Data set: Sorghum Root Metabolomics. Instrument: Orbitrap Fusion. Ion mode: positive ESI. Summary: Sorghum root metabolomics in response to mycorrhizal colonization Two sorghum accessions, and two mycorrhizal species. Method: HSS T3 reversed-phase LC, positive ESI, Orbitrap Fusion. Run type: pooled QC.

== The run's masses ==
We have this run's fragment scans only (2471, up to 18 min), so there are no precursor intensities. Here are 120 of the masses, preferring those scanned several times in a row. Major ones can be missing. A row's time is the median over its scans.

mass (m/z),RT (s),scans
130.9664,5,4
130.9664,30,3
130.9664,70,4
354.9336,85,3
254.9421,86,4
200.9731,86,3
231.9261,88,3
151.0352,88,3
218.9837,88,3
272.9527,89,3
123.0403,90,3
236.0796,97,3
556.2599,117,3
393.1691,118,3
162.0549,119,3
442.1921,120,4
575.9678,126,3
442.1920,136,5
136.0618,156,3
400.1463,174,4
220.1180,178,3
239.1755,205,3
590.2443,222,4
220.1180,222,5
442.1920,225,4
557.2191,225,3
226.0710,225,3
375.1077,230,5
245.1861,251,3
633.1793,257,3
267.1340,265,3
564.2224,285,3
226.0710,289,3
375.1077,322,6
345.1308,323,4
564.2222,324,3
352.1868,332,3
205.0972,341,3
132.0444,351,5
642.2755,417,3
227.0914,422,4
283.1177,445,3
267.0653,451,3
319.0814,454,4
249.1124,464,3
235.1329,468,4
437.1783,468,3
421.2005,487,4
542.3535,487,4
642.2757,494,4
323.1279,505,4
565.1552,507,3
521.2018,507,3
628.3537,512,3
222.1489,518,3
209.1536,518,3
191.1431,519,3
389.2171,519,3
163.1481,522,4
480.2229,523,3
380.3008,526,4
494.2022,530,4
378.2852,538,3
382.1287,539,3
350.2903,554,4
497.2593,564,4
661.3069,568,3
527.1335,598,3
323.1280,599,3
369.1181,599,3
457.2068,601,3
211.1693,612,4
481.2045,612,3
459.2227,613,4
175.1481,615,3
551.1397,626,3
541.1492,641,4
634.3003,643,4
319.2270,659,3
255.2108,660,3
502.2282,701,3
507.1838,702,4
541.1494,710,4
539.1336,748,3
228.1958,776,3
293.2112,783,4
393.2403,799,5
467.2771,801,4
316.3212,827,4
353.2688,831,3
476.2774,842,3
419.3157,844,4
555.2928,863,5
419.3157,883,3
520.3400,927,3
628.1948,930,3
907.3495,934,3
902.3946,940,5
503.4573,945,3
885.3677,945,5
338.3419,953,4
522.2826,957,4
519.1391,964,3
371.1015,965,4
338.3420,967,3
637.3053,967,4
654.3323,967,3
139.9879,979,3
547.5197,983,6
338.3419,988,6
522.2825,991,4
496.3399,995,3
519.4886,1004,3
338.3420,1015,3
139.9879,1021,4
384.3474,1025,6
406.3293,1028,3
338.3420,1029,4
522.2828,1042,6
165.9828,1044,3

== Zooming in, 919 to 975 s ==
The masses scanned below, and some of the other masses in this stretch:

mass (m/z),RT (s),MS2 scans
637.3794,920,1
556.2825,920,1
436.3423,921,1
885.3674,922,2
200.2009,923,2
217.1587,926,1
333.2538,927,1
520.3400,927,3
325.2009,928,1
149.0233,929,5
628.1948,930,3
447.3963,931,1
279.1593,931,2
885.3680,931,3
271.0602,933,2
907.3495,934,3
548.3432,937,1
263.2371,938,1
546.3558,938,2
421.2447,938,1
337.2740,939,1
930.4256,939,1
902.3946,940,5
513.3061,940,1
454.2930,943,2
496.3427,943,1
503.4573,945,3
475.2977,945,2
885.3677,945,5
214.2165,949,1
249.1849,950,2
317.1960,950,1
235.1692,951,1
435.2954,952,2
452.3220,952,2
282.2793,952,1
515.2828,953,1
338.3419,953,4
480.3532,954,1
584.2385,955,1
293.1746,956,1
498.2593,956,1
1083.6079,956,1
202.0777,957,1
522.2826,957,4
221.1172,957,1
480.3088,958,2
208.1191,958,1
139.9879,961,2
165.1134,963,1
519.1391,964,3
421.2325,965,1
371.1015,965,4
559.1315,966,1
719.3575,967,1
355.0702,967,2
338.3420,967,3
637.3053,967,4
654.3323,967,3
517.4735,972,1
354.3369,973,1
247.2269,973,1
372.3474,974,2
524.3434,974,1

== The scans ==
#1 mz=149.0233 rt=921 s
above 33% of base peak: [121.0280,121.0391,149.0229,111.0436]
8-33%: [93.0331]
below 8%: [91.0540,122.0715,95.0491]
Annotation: Composition C8H5O3+; not identified further. This scan alone may not settle the call.

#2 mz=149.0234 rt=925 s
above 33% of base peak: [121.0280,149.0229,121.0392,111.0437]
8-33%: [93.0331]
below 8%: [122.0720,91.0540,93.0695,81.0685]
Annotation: Composition C8H5O3+; not identified further. This scan alone may not settle the call. Estimated probability 0.98.
Assigned peaks:
93.0331 C6H5O+ (loss of C2O2)
121.0280 C7H5O2+ (loss of CO)
149.0229 precursor

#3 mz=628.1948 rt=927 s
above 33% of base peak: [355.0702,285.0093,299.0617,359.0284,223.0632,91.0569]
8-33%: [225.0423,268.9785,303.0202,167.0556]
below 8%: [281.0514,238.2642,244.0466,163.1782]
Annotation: Reads as siloxane background ion. Estimated probability 0.95.

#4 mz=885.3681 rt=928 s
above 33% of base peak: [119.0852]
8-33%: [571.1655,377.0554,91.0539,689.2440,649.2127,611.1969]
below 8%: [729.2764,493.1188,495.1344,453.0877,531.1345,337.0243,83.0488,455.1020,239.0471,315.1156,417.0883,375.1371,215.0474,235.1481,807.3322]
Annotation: [M+H]+ of C53H58O8P2; best candidate, uncertain: CC(C)(c1ccccc1)c1ccc(OP2(=O)OCC3(CO2)COP(=O)(Oc2ccc(C(C)(C)c4ccccc4)cc2C(C)(C)c2ccccc2)OC3)c(C(C)(C)c2ccccc2)c1. Estimated probability 0.58.
Assigned peaks:
83.0488 C5H7O+
91.0539 C7H7+
119.0852 C9H11+
337.0243 C18H10O5P+
377.0554 C21H14O5P+
453.0877 C27H18O5P+
455.1020 C27H20O5P+
493.1188 C30H22O5P+
495.1344 C30H24O5P+
531.1345 C33H24O5P+
571.1655 C36H28O5P+
611.1969 C39H32O5P+
649.2127 C42H34O5P+
689.2440 C45H38O5P+
Ranked candidates for C53H58O8P2 [M+H]+:
CC(C)(c1ccccc1)c1ccc(OP2(=O)OCC3(CO2)COP(=O)(Oc2ccc(C(C)(C)c4ccccc4)cc2C(C)(C)c2ccccc2)OC3)c(C(C)(C)c2ccccc2)c1, p=58%
not listed, p=42%

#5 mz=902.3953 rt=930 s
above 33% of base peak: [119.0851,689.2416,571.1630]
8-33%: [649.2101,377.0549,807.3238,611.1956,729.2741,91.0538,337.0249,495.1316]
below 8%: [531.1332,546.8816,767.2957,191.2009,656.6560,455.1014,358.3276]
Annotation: Ion formula probably C53H62NO8P2+. Another ion of the same compound would help confirm this. Estimated probability 0.72.
Assigned peaks:
91.0538 C7H7+
119.0851 C9H11+
337.0249 C18H10O5P+
455.1014 C20H25O8P2+
495.1316 C23H29O8P2+
531.1332 C33H24O5P+
571.1630 C29H33O8P2+
689.2416 C38H43O8P2+
729.2741 C44H45NO5P2+•

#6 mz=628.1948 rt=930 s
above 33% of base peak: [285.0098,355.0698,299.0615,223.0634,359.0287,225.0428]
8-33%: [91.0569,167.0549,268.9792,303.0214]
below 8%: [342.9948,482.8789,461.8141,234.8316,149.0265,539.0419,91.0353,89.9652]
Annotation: Reads as siloxane background ion. Estimated probability 0.95.

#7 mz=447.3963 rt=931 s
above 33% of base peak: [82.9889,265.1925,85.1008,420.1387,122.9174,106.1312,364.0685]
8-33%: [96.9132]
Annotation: [M+H]+ of C26H55O3P; a weak lead is ditridecyl hydrogen phosphite, CCCCCCCCCCCCCOP(O)OCCCCCCCCCCCCC or something close to it. Estimated probability 0.63.
Assigned peaks:
82.9889 H4O3P+
85.1008 C6H13+
265.1925 C13H30O3P+ (loss of C13H26)

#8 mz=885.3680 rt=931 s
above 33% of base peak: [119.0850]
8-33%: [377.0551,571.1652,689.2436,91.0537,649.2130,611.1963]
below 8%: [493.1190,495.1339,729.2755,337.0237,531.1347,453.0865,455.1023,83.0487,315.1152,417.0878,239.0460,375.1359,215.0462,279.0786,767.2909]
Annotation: [M+H]+ of C53H58O8P2; best candidate, uncertain: CC(C)(c1ccccc1)c1ccc(OP2(=O)OCC3(CO2)COP(=O)(Oc2ccc(C(C)(C)c4ccccc4)cc2C(C)(C)c2ccccc2)OC3)c(C(C)(C)c2ccccc2)c1. Estimated probability 0.58.
Assigned peaks:
83.0487 C5H7O+
91.0537 C7H7+
119.0850 C9H11+
377.0551 C21H14O5P+
453.0865 C27H18O5P+
455.1023 C27H20O5P+
493.1190 C30H22O5P+
495.1339 C30H24O5P+
531.1347 C33H24O5P+
571.1652 C36H28O5P+
611.1963 C39H32O5P+
649.2130 C42H34O5P+
689.2436 C45H38O5P+
Ranked candidates for C53H58O8P2 [M+H]+:
CC(C)(c1ccccc1)c1ccc(OP2(=O)OCC3(CO2)COP(=O)(Oc2ccc(C(C)(C)c4ccccc4)cc2C(C)(C)c2ccccc2)OC3)c(C(C)(C)c2ccccc2)c1, p=58%
not listed, p=42%

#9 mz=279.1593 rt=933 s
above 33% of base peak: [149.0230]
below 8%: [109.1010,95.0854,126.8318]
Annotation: [M+H]+ of C16H22O4; a weak lead is Dibutyl phthalate, CCCCOC(=O)c1ccccc1C(=O)OCCCC or something close to it. Estimated probability 0.52.
Assigned peaks:
95.0854 C7H11+ (loss of C9H12O4)
109.1010 C8H13+ (loss of C8H10O4)
149.0230 C8H5O3+ (loss of C8H18O)

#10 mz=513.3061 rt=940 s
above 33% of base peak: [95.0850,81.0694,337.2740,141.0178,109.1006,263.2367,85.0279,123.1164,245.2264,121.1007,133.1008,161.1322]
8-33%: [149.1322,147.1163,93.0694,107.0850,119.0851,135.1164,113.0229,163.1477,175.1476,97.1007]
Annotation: [M+H-H2O]+ of C27H46O10; a weak lead is CCCCCCCCC=CCCCCCCCC(=O)OCC(O)COC(=O)CC(O)(CC(=O)O)C(=O)O or something close to it. Estimated probability 0.51.
Assigned peaks:
81.0694 C6H9+
85.0279 C4H5O2+
93.0694 C7H9+
95.0850 C7H11+
97.1007 C7H13+
107.0850 C8H11+
109.1006 C8H13+
113.0229 C5H5O3+
119.0851 C9H11+
121.1007 C9H13+
123.1164 C9H15+
133.1008 C10H13+
135.1164 C10H15+
141.0178 C6H5O4+
147.1163 C11H15+
149.1322 C11H17+
161.1322 C12H17+
163.1477 C12H19+
175.1476 C13H19+
245.2264 C18H29+
263.2367 C18H31O+

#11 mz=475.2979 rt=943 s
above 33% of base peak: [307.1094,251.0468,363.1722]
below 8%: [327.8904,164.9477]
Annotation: Composition C28H44O4P+; not identified further.

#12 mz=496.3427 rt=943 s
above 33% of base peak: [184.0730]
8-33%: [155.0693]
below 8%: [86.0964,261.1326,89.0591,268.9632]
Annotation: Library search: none. No confident formula. Low-mass fragments fit 155.0693 C8H11O3+, 86.0964 C5H12N+.

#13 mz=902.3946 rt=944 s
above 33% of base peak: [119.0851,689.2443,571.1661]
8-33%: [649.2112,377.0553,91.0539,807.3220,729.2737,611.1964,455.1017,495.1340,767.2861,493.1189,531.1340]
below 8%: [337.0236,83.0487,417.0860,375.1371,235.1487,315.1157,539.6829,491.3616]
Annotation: Ion formula probably C53H62NO8P2+. Another ion of the same compound would help confirm this. Estimated probability 0.68.
Assigned peaks:
91.0539 C7H7+
119.0851 C9H11+
377.0553 C21H14O5P+
493.1189 C30H22O5P+
495.1340 C30H24O5P+
531.1340 C33H24O5P+
571.1661 C36H28O5P+
611.1964 C39H32O5P+
689.2443 C41H41NO5P2+•
767.2861 C44H49O8P2+ (loss of C9H13N)
807.3220 C50H51NO5P2+•

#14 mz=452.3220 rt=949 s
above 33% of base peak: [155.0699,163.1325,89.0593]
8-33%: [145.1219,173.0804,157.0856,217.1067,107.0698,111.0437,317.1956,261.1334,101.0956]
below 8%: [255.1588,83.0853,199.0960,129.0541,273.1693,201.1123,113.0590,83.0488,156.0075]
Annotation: [M+NH4]+ of C22H42O8; best candidate, uncertain: Bis[2-(2-butoxyethoxy)ethyl] hexandioate, CCCCOCCOCCOC(=O)CCCCC(=O)OCCOCCOCCCC. Estimated probability 0.70.
Assigned peaks:
89.0593 C4H9O2+
101.0956 C6H13O+
107.0698 C4H11O3+
111.0437 C6H7O2+
145.1219 C8H17O2+
155.0699 C8H11O3+
157.0856 C8H13O3+
163.1325 C8H19O3+
173.0804 C8H13O4+
217.1067 C10H17O5+
Ranked candidates for C22H42O8 [M+NH4]+:
Bis[2-(2-butoxyethoxy)ethyl] hexandioate, CCCCOCCOCCOC(=O)CCCCC(=O)OCCOCCOCCCC, p=70%
not listed, p=30%

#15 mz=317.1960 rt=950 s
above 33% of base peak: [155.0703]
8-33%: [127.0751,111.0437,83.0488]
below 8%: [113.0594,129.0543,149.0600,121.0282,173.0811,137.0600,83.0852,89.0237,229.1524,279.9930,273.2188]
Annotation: Ion formula probably C16H29O6+. Estimated probability 0.81.
Assigned peaks:
83.0488 C5H7O+
111.0437 C6H7O2+
113.0594 C6H9O2+
127.0751 C7H11O2+ (loss of C9H18O4)
129.0543 C6H9O3+ (loss of C10H20O3)
149.0600 C9H9O2+
155.0703 C8H11O3+ (loss of C8H18O3)
Ranked candidates for C16H30O7 [M+H-H2O]+:
6-[2-[2-(2-butoxyethoxy)ethoxy]ethoxy]-6-oxohexanoic acid, CCCCOCCOCCOCCOC(=O)CCCCC(=O)O, p=18%
CCCCOCCOCCOC(=O)CCCCC(=O)OCCO (in silico), p=6%
not listed, p=76%

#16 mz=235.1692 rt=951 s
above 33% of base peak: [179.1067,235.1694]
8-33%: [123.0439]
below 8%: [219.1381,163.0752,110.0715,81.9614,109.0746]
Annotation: Likely 3,5-Ditert-butyl-4-hydroxybenzaldehyde, CC(C)(C)c1cc(C=O)cc(C(C)(C)C)c1O (C15H22O2, [M+H]+). Estimated probability 0.90.
Assigned peaks:
123.0439 C7H7O2+ (loss of C8H16)
179.1067 C11H15O2+ (loss of C4H8)
219.1381 C14H19O2+ (loss of CH4)
235.1694 precursor
Ranked candidates for C15H22O2 [M+H]+:
3,5-Ditert-butyl-4-hydroxybenzaldehyde, CC(C)(C)c1cc(C=O)cc(C(C)(C)C)c1O, p=90%
3,5-Di-tert-butylsalicylaldehyde, CC(C)(C)c1cc(C=O)c(O)c(C(C)(C)C)c1, p=5%
not listed, p=5%

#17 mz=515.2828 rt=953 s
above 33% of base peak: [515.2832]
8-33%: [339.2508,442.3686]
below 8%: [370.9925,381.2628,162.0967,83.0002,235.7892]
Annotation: Likely formula C24H44O10 ([M+Na]+, ion C24H44NaO10+).

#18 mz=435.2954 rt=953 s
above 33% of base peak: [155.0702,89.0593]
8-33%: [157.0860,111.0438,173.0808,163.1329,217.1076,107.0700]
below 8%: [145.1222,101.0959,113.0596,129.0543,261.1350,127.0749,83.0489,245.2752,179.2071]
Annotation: Comes out with scan 14, and the two masses fit one molecule, C22H42O8, as [M+NH4]+ there and [M+H]+ here. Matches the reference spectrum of Bis[2-(2-butoxyethoxy)ethyl] hexandioate. Formula C22H42O8, ion [M+H]+, structure CCCCOCCOCCOC(=O)CCCCC(=O)OCCOCCOCCCC.
Assigned peaks:
83.0489 C5H7O+
89.0593 C4H9O2+
101.0959 C6H13O+
107.0700 C4H11O3+
111.0438 C6H7O2+
113.0596 C6H9O2+
127.0749 C7H11O2+
129.0543 C6H9O3+
145.1222 C8H17O2+
155.0702 C8H11O3+
157.0860 C8H13O3+
163.1329 C8H19O3+
173.0808 C8H13O4+

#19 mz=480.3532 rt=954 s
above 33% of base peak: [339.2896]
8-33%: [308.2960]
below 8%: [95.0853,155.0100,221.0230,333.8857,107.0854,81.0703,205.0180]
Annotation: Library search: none. No confident formula. Low-mass fragments fit 107.0854 C8H11+, 95.0853 C7H11+.

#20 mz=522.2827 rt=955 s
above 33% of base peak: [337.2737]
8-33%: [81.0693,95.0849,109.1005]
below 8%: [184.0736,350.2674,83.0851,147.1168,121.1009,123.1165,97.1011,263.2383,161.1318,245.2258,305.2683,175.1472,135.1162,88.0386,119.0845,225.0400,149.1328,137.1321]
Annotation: Likely formula C24H44NO9P ([M+H]+, ion C24H45NO9P+). Estimated probability 0.97. Class: Glycerophospholipids.
Assigned peaks:
81.0693 C6H9+
83.0851 C6H11+
95.0849 C7H11+
97.1011 C7H13+
109.1005 C8H13+
121.1009 C9H13+
123.1165 C9H15+
147.1168 C11H15+
161.1318 C12H17+
184.0736 C5H15NO4P+
350.2674 C21H36NO3+ (loss of C3H9O6P)

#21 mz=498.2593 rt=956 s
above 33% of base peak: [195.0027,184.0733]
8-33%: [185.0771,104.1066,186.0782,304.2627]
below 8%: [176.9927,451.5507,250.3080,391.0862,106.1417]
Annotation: [M+Na]+ of C23H42NO7P; a weak lead is GP-NAE 18:3, CCC=CCC=CCC=CCCCCCCCC(=O)NCCOP(=O)(O)OCC(O)CO or something close to it. Estimated probability 0.55.
Assigned peaks:
104.1066 C5H14NO+
176.9927 C3H7NaO5P+
195.0027 C3H9NaO6P+
304.2627 C20H34NO+ (loss of C3H8NaO6P)

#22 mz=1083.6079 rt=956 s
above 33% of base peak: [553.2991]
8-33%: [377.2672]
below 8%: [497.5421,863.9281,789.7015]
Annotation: Ion formula probably C54H92NaO20+. Another ion of the same compound would help confirm this. Some main peaks are unassigned, so the spectrum may be mixed.

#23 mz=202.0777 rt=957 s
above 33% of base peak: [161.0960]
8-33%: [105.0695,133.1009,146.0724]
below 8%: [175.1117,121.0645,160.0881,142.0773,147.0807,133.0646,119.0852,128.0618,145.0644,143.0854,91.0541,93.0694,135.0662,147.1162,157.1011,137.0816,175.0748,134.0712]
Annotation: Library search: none. No confident formula.

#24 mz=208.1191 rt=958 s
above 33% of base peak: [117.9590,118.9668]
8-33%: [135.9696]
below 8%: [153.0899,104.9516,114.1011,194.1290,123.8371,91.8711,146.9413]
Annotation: Reads as inorganic or metal-containing ion. Estimated probability 0.80.

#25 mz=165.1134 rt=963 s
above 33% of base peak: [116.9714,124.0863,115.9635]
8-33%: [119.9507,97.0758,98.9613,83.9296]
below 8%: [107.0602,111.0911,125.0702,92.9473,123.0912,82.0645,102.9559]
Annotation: Ion formula probably C8H13N4+. This spectrum alone may not be enough to confirm it. Some main peaks are unassigned, so the spectrum may be mixed.

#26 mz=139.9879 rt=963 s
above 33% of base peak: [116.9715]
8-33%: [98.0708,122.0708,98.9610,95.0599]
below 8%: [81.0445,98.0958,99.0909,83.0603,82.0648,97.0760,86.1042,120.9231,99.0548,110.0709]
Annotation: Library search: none. No confident formula.

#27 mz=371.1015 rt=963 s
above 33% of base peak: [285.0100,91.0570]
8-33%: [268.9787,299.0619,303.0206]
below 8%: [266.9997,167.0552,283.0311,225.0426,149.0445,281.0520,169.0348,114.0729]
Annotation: Reads as siloxane background ion. Estimated probability 0.95.

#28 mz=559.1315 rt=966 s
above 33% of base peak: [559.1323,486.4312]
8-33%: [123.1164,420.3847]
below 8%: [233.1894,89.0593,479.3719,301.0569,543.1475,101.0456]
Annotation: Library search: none. No confident formula. Low-mass fragments fit 123.1164 C9H15+, 89.0593 C4H9O2+.

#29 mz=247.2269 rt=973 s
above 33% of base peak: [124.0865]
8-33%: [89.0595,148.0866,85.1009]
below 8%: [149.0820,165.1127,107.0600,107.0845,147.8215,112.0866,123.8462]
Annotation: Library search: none. No confident formula. Low-mass fragments fit 89.0595 C4H9O2+, 85.1009 C6H13+.

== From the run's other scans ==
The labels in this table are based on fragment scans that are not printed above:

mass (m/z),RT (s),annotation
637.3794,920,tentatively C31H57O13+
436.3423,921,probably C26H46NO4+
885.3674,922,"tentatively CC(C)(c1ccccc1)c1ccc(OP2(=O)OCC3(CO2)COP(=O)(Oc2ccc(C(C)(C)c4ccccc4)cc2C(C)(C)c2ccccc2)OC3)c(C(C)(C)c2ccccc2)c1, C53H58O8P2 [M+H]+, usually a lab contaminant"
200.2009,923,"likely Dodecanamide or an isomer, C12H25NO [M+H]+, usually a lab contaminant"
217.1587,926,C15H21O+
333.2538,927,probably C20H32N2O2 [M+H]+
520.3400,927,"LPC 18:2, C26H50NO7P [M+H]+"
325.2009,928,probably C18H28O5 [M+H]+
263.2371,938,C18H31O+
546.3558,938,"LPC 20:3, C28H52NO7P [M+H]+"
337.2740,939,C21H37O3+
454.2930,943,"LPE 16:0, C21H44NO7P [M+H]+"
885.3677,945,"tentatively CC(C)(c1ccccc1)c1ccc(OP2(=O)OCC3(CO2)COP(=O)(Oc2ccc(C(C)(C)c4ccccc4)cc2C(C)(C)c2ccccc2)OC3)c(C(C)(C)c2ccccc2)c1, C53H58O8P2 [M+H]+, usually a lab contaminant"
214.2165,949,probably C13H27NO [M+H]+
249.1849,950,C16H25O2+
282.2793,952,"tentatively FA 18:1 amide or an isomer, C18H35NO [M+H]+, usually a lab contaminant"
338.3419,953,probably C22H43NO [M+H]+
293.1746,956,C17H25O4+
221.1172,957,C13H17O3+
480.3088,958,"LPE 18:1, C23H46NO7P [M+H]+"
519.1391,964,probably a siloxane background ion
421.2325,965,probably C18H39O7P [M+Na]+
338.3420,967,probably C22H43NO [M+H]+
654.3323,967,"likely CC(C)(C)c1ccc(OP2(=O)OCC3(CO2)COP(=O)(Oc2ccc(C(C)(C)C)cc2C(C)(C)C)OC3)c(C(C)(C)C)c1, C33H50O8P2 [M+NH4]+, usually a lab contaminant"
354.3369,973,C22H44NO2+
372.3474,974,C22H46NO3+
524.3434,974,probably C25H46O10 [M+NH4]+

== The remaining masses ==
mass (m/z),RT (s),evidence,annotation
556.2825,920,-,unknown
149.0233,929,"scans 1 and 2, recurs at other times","probably C8H5O3+ (perhaps background, or a peak's tail)"
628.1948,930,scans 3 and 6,probably a siloxane background ion
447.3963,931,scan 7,"tentatively ditridecyl hydrogen phosphite or an isomer, C26H55O3P [M+H]+, usually a lab contaminant"
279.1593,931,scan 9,"tentatively Dibutyl phthalate or an isomer, C16H22O4 [M+H]+, usually a lab contaminant"
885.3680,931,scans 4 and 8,"tentatively CC(C)(c1ccccc1)c1ccc(OP2(=O)OCC3(CO2)COP(=O)(Oc2ccc(C(C)(C)c4ccccc4)cc2C(C)(C)c2ccccc2)OC3)c(C(C)(C)c2ccccc2)c1, C53H58O8P2 [M+H]+, usually a lab contaminant"
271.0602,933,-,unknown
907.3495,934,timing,"probably [M+Na]+ of the molecule that gives 885.3680 (C53H58O8P2), usually a lab contaminant"
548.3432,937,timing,probably [M+NH4]+ of the molecule that gives 513.3061 (C27H46O10)
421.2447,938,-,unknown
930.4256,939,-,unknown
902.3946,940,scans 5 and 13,tentatively C53H62NO8P2+
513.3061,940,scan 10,"tentatively CCCCCCCCC=CCCCCCCCC(=O)OCC(O)COC(=O)CC(O)(CC(=O)O)C(=O)O or an isomer, C27H46O10 [M+H-H2O]+"
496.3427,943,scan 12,unknown
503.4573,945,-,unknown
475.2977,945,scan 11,probably C28H44O4P+
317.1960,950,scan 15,tentatively C16H29O6+
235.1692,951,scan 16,"likely 3,5-Ditert-butyl-4-hydroxybenzaldehyde, C15H22O2 [M+H]+, usually a lab contaminant"
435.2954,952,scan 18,"putatively Bis[2-(2-butoxyethoxy)ethyl] hexandioate, C22H42O8 [M+H]+, usually a lab contaminant"
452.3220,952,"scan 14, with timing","probably [M+NH4]+ of the molecule that gives 435.2954 (putatively Bis[2-(2-butoxyethoxy)ethyl] hexandioate), usually a lab contaminant"
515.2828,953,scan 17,probably C24H44O10 [M+Na]+
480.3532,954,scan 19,unknown
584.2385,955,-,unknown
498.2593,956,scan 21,"tentatively GP-NAE 18:3 or an isomer, C23H42NO7P [M+Na]+"
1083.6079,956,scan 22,tentatively C54H92NaO20+ (the spectrum may be mixed)
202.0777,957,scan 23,unknown
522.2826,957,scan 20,probably C24H44NO9P [M+H]+
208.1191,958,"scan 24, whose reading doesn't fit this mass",unknown
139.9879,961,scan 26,unknown
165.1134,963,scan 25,tentatively C8H13N4+ (the spectrum may be mixed)
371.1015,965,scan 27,probably a siloxane background ion
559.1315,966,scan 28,unknown
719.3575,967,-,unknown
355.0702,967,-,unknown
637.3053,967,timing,"probably [M+H]+ of the molecule that gives 654.3323 (C33H50O8P2), usually a lab contaminant"
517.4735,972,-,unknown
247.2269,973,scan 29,unknown

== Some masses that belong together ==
- At 931 s, 2 masses probably come from one molecule, tentatively CC(C)(c1ccccc1)c1ccc(OP2(=O)OCC3(CO2)COP(=O)(Oc2ccc(C(C)(C)c4ccccc4)cc2C(C)(C)c2ccccc2)OC3)c(C(C)(C)c2ccccc2)c1 (C53H58O8P2), usually a lab contaminant: 885.3680 [M+H]+ and 907.3495 [M+Na]+.
- At 940 s, 2 masses probably come from one molecule, tentatively CCCCCCCCC=CCCCCCCCC(=O)OCC(O)COC(=O)CC(O)(CC(=O)O)C(=O)O or an isomer (C27H46O10): 513.3061 [M+H-H2O]+ and 548.3432 [M+NH4]+.
- At 952 s, 2 masses probably come from one molecule, putatively Bis[2-(2-butoxyethoxy)ethyl] hexandioate (C22H42O8), usually a lab contaminant: 435.2954 [M+H]+ and 452.3220 [M+NH4]+.
- At 967 s, 2 masses probably come from one molecule, likely CC(C)(C)c1ccc(OP2(=O)OCC3(CO2)COP(=O)(Oc2ccc(C(C)(C)C)cc2C(C)(C)C)OC3)c(C(C)(C)C)c1 (C33H50O8P2), usually a lab contaminant: 654.3323 [M+NH4]+ and 637.3053 [M+H]+.